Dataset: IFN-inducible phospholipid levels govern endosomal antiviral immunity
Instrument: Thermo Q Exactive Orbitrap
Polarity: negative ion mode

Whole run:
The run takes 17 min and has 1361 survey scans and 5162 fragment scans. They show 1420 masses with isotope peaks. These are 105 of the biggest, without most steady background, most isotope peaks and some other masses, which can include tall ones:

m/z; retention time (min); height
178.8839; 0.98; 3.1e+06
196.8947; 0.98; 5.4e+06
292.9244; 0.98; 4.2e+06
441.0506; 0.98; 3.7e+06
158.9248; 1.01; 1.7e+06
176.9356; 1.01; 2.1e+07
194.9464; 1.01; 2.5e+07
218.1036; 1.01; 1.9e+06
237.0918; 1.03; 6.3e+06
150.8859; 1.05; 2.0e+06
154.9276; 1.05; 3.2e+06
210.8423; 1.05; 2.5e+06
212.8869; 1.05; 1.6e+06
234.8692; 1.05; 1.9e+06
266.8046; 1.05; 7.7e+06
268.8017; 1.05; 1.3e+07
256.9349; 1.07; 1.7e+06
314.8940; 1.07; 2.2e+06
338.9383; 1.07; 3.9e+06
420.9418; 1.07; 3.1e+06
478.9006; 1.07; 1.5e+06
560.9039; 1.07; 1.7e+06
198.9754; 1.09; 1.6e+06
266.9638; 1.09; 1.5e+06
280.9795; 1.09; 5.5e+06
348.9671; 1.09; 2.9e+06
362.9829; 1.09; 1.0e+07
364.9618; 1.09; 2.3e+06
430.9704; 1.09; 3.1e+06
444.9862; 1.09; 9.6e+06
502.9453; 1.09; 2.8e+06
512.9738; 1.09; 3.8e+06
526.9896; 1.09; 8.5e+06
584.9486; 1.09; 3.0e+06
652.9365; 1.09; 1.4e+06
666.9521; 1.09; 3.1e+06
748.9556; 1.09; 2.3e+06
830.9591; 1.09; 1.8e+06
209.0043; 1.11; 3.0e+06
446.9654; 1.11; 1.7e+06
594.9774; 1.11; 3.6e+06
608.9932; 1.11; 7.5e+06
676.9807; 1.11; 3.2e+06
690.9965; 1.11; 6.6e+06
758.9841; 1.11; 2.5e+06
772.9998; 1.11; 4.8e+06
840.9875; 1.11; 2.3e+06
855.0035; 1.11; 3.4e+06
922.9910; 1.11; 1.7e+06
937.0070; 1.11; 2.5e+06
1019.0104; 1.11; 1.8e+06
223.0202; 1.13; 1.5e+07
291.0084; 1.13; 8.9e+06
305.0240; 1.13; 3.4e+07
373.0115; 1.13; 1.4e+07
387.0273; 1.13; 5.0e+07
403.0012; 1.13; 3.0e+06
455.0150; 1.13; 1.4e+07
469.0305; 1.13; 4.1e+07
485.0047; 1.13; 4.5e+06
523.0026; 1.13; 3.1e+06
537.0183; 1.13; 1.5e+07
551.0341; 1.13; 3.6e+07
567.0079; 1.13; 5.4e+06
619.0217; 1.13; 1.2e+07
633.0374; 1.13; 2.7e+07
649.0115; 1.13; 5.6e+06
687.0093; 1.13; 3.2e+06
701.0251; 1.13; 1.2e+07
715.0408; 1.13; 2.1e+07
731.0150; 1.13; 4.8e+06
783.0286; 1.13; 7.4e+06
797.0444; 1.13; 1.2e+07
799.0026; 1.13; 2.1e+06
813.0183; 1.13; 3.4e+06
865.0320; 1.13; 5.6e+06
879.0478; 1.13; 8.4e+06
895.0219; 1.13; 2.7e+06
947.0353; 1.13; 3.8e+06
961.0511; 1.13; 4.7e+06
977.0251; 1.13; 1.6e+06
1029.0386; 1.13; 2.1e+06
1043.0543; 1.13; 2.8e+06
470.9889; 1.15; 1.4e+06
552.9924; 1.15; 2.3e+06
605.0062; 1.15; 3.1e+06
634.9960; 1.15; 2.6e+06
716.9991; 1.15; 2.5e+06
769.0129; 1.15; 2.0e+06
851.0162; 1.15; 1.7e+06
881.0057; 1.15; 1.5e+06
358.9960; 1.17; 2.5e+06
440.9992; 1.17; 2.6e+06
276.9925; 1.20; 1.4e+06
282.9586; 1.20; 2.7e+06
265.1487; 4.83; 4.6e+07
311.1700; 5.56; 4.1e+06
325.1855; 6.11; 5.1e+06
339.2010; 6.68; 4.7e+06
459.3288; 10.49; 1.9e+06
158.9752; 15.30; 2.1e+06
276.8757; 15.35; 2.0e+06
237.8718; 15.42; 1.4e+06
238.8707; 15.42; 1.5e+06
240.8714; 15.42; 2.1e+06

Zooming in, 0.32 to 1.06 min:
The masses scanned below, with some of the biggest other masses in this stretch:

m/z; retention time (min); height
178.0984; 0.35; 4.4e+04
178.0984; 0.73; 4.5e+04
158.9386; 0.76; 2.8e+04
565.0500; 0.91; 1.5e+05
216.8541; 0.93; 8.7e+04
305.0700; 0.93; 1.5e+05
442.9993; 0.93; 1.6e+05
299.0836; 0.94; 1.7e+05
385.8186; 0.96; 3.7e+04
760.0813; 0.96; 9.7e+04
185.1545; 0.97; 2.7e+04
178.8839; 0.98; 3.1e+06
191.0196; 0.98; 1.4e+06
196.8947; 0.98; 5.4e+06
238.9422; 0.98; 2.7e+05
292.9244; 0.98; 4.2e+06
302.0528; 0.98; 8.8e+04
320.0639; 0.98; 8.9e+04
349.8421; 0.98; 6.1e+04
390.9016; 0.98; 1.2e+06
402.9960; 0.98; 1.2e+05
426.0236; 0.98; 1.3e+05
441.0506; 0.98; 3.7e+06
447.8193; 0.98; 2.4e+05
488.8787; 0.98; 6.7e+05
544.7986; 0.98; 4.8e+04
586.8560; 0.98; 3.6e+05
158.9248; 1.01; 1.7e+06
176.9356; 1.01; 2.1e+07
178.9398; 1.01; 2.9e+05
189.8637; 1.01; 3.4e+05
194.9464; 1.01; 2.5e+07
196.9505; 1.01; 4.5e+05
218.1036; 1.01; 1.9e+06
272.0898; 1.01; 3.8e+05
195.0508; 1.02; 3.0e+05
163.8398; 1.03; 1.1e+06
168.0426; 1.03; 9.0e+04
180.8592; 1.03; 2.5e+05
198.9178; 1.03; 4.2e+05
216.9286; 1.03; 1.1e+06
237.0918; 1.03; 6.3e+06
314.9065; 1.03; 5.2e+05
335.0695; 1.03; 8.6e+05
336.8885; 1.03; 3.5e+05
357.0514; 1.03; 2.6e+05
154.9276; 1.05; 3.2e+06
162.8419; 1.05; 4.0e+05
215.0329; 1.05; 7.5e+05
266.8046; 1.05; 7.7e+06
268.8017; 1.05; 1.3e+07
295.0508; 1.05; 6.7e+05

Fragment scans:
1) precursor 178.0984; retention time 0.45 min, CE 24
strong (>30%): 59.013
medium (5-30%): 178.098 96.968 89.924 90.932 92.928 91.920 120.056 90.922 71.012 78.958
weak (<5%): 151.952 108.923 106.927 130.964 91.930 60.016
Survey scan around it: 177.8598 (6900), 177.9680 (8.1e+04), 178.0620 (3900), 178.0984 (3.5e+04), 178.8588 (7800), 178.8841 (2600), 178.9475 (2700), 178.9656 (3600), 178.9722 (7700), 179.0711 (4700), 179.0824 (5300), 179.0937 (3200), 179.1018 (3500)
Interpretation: Ranked ion formulas (unconfirmed): C9H12N3O-, score 0.15. The spectrum may be mixed.

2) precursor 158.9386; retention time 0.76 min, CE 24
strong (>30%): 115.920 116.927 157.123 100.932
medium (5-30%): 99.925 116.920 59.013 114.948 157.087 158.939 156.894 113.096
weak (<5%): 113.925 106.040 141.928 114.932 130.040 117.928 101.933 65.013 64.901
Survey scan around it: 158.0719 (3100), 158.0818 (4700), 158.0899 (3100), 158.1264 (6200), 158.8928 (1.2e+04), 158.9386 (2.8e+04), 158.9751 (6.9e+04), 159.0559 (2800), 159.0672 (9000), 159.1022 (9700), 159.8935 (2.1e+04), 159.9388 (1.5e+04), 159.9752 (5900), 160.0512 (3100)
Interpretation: Reads as inorganic or metal-containing ion. Confidence 0.80. The spectrum may be mixed.

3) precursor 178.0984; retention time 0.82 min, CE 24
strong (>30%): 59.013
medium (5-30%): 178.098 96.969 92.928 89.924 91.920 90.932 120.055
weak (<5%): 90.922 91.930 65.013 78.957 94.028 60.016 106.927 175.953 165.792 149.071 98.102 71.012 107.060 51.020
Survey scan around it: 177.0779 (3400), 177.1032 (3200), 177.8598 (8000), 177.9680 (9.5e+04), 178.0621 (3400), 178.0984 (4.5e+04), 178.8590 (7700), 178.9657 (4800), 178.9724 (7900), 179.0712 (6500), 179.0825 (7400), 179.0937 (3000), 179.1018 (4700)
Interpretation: Ranked ion formulas (unconfirmed): C9H12N3O-, score 0.17. The spectrum may be mixed.

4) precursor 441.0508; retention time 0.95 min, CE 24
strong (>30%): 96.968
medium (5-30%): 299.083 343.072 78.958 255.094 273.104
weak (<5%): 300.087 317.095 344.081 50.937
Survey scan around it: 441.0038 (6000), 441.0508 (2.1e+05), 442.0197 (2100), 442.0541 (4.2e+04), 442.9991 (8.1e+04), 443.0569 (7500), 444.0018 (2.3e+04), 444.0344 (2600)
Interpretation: Mass differences fit H3PO4 to 343.072. Ranked ion formulas (unconfirmed): C18H19O9P2-, score 0.52. Top candidate: [M-H]- of C18H20O9P2. Under C18H19O9P2-: fragments: 343.072 C18H16O5P-, 299.083 C17H16O3P-, 96.968 H2O4P-, 78.958 O3P-.

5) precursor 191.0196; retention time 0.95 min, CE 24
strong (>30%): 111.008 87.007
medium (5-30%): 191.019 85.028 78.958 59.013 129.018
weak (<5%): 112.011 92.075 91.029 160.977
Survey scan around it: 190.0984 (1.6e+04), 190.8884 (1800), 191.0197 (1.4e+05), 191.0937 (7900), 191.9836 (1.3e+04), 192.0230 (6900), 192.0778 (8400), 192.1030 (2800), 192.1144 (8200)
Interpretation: Neutral formula C6H8O7 ([M-H]-); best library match Citric acid, SMILES O=C(O)CC(O)(CC(=O)O)C(=O)O. Regioisomers cannot be ruled out by MS2.
Annotated peaks:
- 191.019: C6H7O7- (precursor)
- 129.018: C5H5O4-
- 111.008: C5H3O3-
- 87.007: C3H3O3-
- 85.028: C4H5O2-

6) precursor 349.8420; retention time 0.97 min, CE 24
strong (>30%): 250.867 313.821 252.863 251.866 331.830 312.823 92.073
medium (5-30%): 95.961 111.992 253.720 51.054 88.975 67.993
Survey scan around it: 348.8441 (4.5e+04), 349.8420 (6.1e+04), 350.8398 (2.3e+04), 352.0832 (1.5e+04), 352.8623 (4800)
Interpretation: Reads as inorganic or metal-containing ion. Confidence 0.80.

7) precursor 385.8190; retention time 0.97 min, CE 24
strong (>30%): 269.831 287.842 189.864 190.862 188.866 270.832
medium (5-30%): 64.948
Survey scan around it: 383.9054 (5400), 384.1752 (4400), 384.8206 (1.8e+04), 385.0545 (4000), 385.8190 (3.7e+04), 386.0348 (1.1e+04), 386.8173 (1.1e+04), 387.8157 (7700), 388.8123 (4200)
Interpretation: Reads as inorganic or metal-containing ion. Confidence 0.80.

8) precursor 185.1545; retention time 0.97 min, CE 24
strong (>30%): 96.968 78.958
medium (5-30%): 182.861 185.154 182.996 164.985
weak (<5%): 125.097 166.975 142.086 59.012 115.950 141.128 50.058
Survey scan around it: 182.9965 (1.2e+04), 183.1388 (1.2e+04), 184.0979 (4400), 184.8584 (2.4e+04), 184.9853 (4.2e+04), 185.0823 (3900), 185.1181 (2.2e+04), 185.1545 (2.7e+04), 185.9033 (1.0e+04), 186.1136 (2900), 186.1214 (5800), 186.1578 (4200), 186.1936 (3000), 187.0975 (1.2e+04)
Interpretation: Tentative composition C11H21O2-. A better scan would help confirm this. Some main peaks are unassigned, so the spectrum may be mixed. The spectrum may be mixed.

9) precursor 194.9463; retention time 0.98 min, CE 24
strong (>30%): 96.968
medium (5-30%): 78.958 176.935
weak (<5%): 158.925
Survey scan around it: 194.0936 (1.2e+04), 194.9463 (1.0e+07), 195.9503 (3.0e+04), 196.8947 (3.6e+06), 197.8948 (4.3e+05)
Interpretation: Reads as inorganic or metal-containing ion. Confidence 0.80.

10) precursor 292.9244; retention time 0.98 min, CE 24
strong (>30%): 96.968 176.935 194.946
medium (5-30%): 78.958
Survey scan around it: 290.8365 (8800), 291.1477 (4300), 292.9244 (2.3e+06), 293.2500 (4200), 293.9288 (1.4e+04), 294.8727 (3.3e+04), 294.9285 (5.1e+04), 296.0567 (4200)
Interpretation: Reads as inorganic or metal-containing ion. Confidence 0.80.

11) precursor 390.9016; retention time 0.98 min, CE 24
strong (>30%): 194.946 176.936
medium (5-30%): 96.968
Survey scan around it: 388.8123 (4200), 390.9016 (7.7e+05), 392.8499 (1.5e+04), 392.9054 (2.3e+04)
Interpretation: Reads as inorganic or metal-containing ion. Confidence 0.80.

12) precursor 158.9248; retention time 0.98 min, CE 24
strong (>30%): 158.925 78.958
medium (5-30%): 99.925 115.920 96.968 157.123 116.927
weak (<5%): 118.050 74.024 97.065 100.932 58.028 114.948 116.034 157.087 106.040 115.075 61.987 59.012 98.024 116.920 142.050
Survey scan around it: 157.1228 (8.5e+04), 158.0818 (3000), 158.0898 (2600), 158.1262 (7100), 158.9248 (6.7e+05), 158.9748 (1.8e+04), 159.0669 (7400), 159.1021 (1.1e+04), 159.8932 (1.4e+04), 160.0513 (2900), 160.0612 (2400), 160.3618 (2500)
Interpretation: Tentative composition CH3O3S3-. This spectrum alone may not be enough to confirm it.

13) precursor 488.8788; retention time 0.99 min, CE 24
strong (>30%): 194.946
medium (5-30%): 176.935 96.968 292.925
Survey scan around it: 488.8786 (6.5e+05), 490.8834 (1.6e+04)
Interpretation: Reads as inorganic or metal-containing ion. Confidence 0.80.

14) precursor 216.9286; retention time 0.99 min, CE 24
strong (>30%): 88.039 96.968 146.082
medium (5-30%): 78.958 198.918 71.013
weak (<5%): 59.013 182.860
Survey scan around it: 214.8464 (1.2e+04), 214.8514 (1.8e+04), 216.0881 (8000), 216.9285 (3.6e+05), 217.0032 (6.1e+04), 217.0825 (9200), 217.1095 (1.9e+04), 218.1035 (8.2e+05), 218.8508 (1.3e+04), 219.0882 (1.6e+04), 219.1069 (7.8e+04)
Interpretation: Unassigned.

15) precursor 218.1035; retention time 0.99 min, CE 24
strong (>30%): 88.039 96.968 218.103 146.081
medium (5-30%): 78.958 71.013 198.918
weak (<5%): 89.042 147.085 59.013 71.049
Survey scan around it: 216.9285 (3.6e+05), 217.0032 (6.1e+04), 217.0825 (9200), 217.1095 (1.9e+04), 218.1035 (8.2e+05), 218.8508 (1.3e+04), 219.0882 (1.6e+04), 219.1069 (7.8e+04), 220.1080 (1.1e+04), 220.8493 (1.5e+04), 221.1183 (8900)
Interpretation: Ion C9H16NO5-, likely [M-H]- of C9H17NO5; structure open. Confidence 0.91.
Annotated peaks:
- 218.103: C9H16NO5- (precursor)
- 146.081: C6H12NO3-
- 88.039: C3H6NO2-
- 71.013: C3H3O2-

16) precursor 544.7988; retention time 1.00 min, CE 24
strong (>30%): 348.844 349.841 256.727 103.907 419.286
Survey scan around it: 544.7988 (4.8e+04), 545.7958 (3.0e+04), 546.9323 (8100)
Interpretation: Reads as inorganic or metal-containing ion. Confidence 0.65.

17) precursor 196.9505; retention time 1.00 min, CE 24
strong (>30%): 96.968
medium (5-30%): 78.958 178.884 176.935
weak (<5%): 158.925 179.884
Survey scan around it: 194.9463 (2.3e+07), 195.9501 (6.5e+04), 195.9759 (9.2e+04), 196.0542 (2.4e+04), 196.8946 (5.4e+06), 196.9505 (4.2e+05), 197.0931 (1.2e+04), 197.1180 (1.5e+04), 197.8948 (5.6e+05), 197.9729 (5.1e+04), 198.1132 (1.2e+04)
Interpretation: Reads as inorganic or metal-containing ion. Confidence 0.80. The spectrum may be mixed.

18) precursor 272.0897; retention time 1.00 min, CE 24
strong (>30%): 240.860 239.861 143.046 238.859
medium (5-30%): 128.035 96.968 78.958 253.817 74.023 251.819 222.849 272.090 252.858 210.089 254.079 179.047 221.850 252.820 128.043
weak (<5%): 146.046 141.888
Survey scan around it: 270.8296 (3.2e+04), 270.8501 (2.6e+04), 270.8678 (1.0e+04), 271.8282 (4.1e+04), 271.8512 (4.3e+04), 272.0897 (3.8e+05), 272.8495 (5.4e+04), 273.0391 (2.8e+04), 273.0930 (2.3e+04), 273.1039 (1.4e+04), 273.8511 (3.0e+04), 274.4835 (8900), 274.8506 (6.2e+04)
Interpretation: Mass differences fit C5H7NO3 to 143.046.

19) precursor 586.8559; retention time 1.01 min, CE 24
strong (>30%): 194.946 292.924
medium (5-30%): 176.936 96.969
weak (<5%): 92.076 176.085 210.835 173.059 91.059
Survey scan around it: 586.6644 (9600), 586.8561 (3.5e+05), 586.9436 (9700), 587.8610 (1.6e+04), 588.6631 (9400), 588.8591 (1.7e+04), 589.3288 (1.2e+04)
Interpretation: Reads as inorganic or metal-containing ion. Confidence 0.80.

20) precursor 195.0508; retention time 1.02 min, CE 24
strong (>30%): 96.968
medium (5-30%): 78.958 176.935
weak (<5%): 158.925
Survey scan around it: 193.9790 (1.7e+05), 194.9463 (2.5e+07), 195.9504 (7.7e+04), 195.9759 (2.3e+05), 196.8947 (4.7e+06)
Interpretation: Tentative composition C6H11O7-. Some main peaks are unassigned, so the spectrum may be mixed. The spectrum may be mixed.

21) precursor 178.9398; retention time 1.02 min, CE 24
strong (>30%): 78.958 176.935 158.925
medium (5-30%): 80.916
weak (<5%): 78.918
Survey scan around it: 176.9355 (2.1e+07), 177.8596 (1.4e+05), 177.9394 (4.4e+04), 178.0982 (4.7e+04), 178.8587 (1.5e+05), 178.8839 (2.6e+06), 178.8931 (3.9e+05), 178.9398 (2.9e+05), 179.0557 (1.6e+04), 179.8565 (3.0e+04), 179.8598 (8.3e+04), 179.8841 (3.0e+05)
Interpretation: Reads as inorganic or metal-containing ion. Confidence 0.80. The spectrum may be mixed.

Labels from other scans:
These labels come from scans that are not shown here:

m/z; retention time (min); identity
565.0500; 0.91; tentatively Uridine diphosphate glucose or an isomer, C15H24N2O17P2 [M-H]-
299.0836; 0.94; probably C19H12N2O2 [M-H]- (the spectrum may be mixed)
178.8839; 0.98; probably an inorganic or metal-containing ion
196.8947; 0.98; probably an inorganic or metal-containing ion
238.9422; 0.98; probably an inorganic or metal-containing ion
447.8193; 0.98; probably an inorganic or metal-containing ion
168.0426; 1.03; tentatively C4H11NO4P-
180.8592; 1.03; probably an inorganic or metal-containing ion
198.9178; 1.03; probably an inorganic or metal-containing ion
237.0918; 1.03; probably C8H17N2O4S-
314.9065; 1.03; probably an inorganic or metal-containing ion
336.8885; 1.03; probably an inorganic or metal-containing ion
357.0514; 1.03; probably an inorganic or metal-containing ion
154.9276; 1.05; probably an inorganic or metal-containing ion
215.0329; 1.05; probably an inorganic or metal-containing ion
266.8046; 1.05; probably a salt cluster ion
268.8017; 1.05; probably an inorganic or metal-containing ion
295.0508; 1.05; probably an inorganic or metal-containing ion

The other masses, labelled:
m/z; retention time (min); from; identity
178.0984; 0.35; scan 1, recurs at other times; unknown (perhaps background, or a peak's tail)
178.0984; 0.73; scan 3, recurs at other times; unknown (perhaps background, or a peak's tail)
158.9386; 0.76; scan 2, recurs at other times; probably an inorganic or metal-containing ion (perhaps background, or a peak's tail)
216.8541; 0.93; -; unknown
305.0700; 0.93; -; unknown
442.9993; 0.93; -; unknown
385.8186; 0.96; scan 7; probably an inorganic or metal-containing ion
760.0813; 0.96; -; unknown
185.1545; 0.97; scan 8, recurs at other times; tentatively C11H21O2- (the spectrum may be mixed) (perhaps background, or a peak's tail)
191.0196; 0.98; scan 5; putatively Citric acid, C6H8O7 [M-H]-
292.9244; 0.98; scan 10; probably an inorganic or metal-containing ion
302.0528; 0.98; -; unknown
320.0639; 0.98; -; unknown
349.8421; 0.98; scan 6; probably an inorganic or metal-containing ion
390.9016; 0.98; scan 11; probably an inorganic or metal-containing ion
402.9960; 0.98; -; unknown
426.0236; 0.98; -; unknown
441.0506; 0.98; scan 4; unknown
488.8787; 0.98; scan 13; probably an inorganic or metal-containing ion
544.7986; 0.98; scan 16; probably an inorganic or metal-containing ion
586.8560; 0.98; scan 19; probably an inorganic or metal-containing ion
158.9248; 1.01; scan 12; tentatively CH3O3S3-
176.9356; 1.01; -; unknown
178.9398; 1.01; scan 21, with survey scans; probably an isotope peak of 176.9356
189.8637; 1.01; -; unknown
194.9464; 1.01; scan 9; probably an inorganic or metal-containing ion
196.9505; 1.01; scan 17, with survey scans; probably an isotope peak of 194.9464
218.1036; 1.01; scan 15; probably C9H17NO5 [M-H]-
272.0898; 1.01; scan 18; unknown
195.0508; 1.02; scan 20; tentatively C6H11O7- (the spectrum may be mixed)
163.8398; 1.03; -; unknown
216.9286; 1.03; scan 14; unknown
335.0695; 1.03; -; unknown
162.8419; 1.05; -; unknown